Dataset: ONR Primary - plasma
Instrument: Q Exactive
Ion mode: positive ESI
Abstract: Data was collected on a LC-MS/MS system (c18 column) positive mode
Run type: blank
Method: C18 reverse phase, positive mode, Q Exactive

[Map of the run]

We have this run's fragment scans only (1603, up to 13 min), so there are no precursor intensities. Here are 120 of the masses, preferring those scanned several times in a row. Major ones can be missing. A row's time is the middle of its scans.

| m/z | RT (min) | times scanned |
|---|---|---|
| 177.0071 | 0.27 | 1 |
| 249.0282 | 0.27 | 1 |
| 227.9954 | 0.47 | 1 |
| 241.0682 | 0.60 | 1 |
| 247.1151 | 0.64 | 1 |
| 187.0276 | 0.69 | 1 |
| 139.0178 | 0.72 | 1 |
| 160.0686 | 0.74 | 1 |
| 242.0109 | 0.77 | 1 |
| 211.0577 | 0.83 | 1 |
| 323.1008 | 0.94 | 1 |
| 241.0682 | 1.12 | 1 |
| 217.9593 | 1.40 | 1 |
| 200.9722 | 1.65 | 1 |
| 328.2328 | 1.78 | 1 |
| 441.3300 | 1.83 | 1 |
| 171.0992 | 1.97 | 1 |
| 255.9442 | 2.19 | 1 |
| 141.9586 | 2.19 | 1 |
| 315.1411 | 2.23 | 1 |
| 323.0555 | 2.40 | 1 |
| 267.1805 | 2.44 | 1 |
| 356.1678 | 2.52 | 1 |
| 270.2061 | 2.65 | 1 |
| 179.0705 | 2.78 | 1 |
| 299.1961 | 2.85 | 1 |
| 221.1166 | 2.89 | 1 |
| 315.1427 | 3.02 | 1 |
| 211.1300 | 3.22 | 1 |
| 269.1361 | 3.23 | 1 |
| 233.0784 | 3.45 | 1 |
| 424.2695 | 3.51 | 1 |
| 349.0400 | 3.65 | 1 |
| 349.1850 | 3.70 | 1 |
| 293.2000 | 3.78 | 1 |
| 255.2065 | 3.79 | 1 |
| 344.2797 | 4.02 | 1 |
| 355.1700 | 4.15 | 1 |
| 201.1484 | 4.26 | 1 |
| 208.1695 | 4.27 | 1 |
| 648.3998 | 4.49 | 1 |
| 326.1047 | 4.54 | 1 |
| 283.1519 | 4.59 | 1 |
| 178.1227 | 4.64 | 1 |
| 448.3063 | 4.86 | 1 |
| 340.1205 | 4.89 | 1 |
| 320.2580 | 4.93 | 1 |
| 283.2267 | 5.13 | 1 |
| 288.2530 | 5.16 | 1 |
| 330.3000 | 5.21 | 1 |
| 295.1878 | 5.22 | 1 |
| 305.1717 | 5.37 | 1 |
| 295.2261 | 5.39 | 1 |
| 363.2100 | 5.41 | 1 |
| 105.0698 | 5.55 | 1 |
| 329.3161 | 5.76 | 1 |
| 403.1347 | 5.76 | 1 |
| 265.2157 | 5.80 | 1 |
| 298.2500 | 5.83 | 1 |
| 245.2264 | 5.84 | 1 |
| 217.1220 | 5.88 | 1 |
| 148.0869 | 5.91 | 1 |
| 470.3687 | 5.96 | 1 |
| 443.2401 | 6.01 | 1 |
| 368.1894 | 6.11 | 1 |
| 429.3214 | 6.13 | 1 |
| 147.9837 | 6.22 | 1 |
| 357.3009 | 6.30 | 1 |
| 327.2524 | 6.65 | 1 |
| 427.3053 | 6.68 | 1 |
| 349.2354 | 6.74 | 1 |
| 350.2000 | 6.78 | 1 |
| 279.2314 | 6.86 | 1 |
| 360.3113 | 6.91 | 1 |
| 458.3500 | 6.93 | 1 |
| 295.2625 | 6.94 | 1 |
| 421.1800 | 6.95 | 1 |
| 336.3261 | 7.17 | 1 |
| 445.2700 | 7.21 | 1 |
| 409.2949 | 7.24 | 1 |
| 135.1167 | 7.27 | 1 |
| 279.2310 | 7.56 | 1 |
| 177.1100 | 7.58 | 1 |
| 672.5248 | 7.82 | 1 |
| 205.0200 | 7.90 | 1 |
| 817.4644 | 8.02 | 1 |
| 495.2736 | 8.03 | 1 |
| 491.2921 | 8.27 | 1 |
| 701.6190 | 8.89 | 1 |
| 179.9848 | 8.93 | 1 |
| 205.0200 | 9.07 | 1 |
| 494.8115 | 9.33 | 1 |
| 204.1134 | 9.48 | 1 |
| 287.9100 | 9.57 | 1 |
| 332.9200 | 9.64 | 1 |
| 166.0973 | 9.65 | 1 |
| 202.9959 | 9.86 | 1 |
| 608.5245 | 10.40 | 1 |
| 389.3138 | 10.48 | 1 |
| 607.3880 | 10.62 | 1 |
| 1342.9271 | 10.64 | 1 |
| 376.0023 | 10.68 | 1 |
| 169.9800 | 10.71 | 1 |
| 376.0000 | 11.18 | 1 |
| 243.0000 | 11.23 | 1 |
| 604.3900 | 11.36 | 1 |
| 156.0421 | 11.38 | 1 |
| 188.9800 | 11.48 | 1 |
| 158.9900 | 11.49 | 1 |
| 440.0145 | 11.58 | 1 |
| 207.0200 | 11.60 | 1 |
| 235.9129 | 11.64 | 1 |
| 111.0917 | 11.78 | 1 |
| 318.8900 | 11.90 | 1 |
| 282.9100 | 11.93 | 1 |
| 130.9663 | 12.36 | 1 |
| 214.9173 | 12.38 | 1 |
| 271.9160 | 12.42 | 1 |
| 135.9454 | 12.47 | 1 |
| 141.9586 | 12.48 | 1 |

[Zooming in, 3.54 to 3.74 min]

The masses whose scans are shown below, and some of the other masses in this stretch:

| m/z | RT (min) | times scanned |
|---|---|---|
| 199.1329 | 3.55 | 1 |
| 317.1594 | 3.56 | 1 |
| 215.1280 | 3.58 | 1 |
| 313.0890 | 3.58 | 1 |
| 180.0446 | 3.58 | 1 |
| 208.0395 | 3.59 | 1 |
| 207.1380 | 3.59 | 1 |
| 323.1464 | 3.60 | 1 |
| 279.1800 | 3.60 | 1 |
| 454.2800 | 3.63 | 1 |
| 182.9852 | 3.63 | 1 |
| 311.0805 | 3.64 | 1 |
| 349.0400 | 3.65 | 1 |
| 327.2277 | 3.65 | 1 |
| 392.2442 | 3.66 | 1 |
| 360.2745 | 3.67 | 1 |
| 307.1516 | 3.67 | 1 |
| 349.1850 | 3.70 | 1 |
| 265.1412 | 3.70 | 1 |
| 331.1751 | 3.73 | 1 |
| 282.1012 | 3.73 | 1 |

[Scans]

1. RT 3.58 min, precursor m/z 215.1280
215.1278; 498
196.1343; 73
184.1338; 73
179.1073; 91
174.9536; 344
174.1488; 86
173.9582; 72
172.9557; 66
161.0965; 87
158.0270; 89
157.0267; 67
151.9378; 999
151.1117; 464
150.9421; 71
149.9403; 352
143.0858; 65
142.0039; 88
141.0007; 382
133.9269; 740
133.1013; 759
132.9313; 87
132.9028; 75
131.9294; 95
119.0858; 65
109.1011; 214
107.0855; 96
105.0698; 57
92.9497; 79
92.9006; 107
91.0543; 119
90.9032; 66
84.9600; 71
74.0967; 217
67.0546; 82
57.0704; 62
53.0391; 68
Ion formula probably C11H19O4+. Some main peaks are unassigned, so the spectrum may be mixed.

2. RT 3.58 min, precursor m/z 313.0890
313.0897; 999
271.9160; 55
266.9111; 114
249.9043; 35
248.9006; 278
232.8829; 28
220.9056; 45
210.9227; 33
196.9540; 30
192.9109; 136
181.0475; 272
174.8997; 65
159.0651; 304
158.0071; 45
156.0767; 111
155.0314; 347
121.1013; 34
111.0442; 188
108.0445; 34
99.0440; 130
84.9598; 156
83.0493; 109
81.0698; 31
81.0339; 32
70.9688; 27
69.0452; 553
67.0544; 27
Likely formula C12H18O8 ([M+Na]+, ion C12H18NaO8+). Confidence 0.93.
Peak formulas, by exact mass: 67.0544 C5H7+ | 81.0339 C5H5O+ | 81.0698 C6H9+ | 83.0493 C5H7O+ | 99.0440 C5H7O2+ | 111.0442 C6H7O2+ | 121.1013 C9H13+ | 155.0314 C5H8NaO4+ | 159.0651 C7H11O4+ | 181.0475 C7H10NaO4+ | 313.0897 precursor
Candidates for C12H18O8 [M+Na]+, with the chance of each: COC(=O)CCC(=O)OCCOC(=O)CCC(=O)OC, p=0.17 | 2,3-diacetyloxypropyl 2-acetyloxypropanoate, CC(=O)OCC(COC(=O)C(C)OC(C)=O)OC(C)=O, p=0.06 | 2-(2-acetyloxypropanoyloxy)ethyl 2-acetyloxypropanoate, CC(=O)OC(C)C(=O)OCCOC(=O)C(C)OC(C)=O, p=0.06 | not listed, p=0.71

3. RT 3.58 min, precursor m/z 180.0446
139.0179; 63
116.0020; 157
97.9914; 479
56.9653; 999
Reads as calcium adduct ion (CaC6H10N3O+). Confidence 0.94.

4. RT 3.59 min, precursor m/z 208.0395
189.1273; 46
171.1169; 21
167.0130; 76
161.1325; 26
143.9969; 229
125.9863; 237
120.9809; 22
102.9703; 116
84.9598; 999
Reads as calcium adduct ion (CaC7H10N3O2+). Confidence 0.80.

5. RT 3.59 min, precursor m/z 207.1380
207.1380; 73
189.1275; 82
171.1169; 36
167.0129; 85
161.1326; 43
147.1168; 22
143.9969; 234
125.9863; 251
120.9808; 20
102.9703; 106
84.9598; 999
Ion formula probably C13H19O2+. This ion alone may not settle the call. Some main peaks are unassigned, so the spectrum may be mixed.

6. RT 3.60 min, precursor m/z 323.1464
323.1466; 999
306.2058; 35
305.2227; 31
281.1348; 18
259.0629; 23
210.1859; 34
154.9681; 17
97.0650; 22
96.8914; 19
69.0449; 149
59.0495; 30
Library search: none. Formula candidates: C13H27N2O3S2+ 0.09. Small ions: 97.0650 C6H9O+, 69.0449 C3H5N2+, 59.0495 C3H7O+.

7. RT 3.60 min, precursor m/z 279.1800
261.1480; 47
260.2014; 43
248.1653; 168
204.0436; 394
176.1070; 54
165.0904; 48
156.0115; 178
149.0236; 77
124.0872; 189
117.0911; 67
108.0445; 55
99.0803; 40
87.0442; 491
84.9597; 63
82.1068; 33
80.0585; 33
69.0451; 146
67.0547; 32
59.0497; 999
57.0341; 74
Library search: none. No formula scored well. Small ions: 117.0911 C6H13O2+, 108.0445 C6H6NO+, 87.0442 C4H7O2+, 69.0451 C3H5N2+, 59.0497 C3H7O+, 57.0341 C3H5O+.

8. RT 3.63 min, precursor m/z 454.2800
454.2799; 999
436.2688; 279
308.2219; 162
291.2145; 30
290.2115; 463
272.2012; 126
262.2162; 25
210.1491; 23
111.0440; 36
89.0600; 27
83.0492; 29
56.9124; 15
Likely formula C24H39NO7 ([M+H]+, ion C24H40NO7+). Confidence 0.85.
Peak formulas, by exact mass: 83.0492 C5H7O+ | 111.0440 C6H7O2+ | 210.1491 C12H20NO2+ | 262.2162 C17H28NO+ | 272.2012 C18H26NO+ | 290.2115 C18H28NO2+ | 308.2219 C18H30NO3+ | 436.2688 C24H38NO6+ | 454.2799 precursor

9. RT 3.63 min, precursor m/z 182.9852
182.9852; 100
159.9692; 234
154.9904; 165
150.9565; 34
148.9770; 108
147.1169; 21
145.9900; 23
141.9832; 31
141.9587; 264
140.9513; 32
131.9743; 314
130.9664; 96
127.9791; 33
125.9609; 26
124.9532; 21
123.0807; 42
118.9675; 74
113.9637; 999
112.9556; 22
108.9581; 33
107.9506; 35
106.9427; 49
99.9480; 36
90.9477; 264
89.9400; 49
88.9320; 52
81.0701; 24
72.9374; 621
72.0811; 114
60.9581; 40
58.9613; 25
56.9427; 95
Reads as inorganic or metal-containing ion. Confidence 0.80.

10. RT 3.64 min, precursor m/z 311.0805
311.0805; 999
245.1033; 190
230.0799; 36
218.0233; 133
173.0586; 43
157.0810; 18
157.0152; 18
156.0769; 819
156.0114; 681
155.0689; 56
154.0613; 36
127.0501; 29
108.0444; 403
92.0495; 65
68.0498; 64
[M+H]+, C12H14N4O4S, COc1cc(NS(=O)(=O)c2ccc(N)cc2)nc(OC)n1, Sulfadimethoxine [level 2]. Class: Benzenoids > Benzene and substituted derivatives.
Peak formulas, by exact mass: 92.0495 C6H6N+ | 108.0444 C6H6NO+ | 127.0501 C5H7N2O2+ | 154.0613 C6H8N3O2+ | 156.0114 C6H6NO2S+ | 156.0769 C6H10N3O2+ | 218.0233 C6H8N3O4S+ | 245.1033 C12H13N4O2+ | 311.0805 precursor

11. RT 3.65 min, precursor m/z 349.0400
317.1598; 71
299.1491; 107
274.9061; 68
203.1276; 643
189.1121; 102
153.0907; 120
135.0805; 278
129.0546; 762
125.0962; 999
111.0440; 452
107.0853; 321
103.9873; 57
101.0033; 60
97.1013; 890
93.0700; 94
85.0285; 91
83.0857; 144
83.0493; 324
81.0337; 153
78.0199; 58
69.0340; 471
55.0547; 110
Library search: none. Formula candidates: C12H13O12+ 0.76. Assuming C12H13O12+: assigned product ions: 129.0546 C6H9O3+, 111.0440 C6H7O2+, 93.0700 C7H9+, 85.0285 C4H5O2+, 83.0493 C5H7O+, 81.0337 C5H5O+, 69.0340 C4H5O+, 55.0547 C4H7+.

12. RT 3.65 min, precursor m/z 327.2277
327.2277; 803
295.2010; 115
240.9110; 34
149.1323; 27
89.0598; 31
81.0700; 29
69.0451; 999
Precursor ion composition C17H31N2O4+; no structure assigned.
Peak formulas, by exact mass: 69.0451 C3H5N2+ | 295.2010 C16H27N2O3+ | 327.2277 precursor

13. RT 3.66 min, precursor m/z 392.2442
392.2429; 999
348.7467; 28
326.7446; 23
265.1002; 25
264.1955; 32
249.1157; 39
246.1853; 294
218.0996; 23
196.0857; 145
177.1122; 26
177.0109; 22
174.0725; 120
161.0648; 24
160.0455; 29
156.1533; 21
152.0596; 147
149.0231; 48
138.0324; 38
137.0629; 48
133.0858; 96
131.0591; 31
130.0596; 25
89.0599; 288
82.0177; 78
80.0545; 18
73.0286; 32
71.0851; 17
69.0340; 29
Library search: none. No formula scored well. Losses from the precursor: C6H10O4 to 246.1853. Small ions: 89.0599 C4H9O2+, 73.0286 C3H5O2+, 71.0851 C5H11+, 69.0340 C4H5O+.

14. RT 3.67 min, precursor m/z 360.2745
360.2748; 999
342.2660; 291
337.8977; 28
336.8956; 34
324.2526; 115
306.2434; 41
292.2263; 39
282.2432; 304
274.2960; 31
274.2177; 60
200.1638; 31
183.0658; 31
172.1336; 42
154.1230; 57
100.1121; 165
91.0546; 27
Likely formula C19H37NO5 ([M+H]+, ion C19H38NO5+). Confidence 0.94.
Peak formulas, by exact mass: 91.0546 C7H7+ | 100.1121 C6H14N+ | 154.1230 C9H16NO+ | 172.1336 C9H18NO2+ | 183.0658 C9H11O4+ | 200.1638 C11H22NO2+ | 274.2177 C18H28NO+ | 282.2432 C17H32NO2+ | 292.2263 C18H30NO2+ | 306.2434 C19H32NO2+ | 324.2526 C19H34NO3+ | 360.2748 precursor
Candidates for C19H37NO5 [M+H]+, with the chance of each: COCCCC(=O)CCCCCCCCCC1NC(CO)C(O)C1O, p=0.07 | CC1NC(CCC(O)CCCCCCCC(O)CC(=O)O)CCC1O (in silico), p=0.06 | CC1NC(CCCCCCC(CO)CCC(O)CC(=O)O)CCC1O, p=0.04 | not listed, p=0.83

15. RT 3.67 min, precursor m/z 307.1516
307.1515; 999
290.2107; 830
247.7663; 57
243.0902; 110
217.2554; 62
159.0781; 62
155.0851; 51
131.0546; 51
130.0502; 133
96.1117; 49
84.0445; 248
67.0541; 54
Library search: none. No formula scored well. Small ions: 155.0851 C12H11+, 130.0502 C5H8NO3+, 84.0445 C4H6NO+, 67.0541 C5H7+.

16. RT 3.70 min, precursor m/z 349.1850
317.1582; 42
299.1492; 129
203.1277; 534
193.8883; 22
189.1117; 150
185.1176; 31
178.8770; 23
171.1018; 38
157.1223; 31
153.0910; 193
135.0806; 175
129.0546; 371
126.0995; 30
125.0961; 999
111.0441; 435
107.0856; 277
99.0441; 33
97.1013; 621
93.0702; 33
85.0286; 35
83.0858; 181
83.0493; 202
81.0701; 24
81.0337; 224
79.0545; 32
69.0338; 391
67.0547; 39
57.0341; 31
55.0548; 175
Ion formula probably C16H29O8+. Confidence 0.51.
Peak formulas, by exact mass: 55.0548 C4H7+ | 69.0338 C4H5O+ | 81.0337 C5H5O+ | 83.0493 C5H7O+ | 83.0858 C6H11+ | 97.1013 C7H13+ | 107.0856 C8H11+ | 111.0441 C6H7O2+ | 125.0961 C8H13O+ | 129.0546 C6H9O3+ | 135.0806 C9H11O+ | 153.0910 C9H13O2+ | 189.1117 C9H17O4+ | 203.1277 C10H19O4+ | 299.1492 C15H23O6+ | 317.1582 C15H25O7+

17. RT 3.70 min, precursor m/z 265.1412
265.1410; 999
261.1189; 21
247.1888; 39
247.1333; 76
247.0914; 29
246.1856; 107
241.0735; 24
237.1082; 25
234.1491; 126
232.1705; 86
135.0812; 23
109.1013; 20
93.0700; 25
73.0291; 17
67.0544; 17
Ion formula C13H22NaO4+; adduct and structure open. This ion alone may not settle the call.

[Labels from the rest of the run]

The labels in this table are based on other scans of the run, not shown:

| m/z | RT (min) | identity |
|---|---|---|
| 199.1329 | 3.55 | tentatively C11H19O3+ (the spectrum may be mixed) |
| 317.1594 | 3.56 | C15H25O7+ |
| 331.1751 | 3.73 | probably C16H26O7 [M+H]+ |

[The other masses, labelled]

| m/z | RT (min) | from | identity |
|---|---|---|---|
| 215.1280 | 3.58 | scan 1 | tentatively C11H19O4+ (the spectrum may be mixed) |
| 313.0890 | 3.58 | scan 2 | probably C12H18O8 [M+Na]+ |
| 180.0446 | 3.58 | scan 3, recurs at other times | probably a calcium adduct ion (perhaps background, or a peak's tail) |
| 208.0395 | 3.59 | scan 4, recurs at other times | probably a calcium adduct ion (perhaps background, or a peak's tail) |
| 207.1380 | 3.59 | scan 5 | tentatively C13H19O2+ (the spectrum may be mixed) |
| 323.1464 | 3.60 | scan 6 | no label |
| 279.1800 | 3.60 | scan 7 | no label |
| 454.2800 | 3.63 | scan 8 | probably C24H39NO7 [M+H]+ |
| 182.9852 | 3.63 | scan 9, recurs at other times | probably an inorganic or metal-containing ion (perhaps background, or a peak's tail) |
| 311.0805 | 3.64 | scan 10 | putatively Sulfadimethoxine, C12H14N4O4S [M+H]+, often an added standard |
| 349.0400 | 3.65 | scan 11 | no label |
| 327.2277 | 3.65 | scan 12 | C17H31N2O4+ |
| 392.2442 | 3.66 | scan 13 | no label |
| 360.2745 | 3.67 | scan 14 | probably C19H37NO5 [M+H]+ |
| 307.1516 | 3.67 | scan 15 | no label |
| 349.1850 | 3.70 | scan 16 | tentatively C16H29O8+ |
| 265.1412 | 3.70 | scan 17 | probably C13H22NaO4+ |
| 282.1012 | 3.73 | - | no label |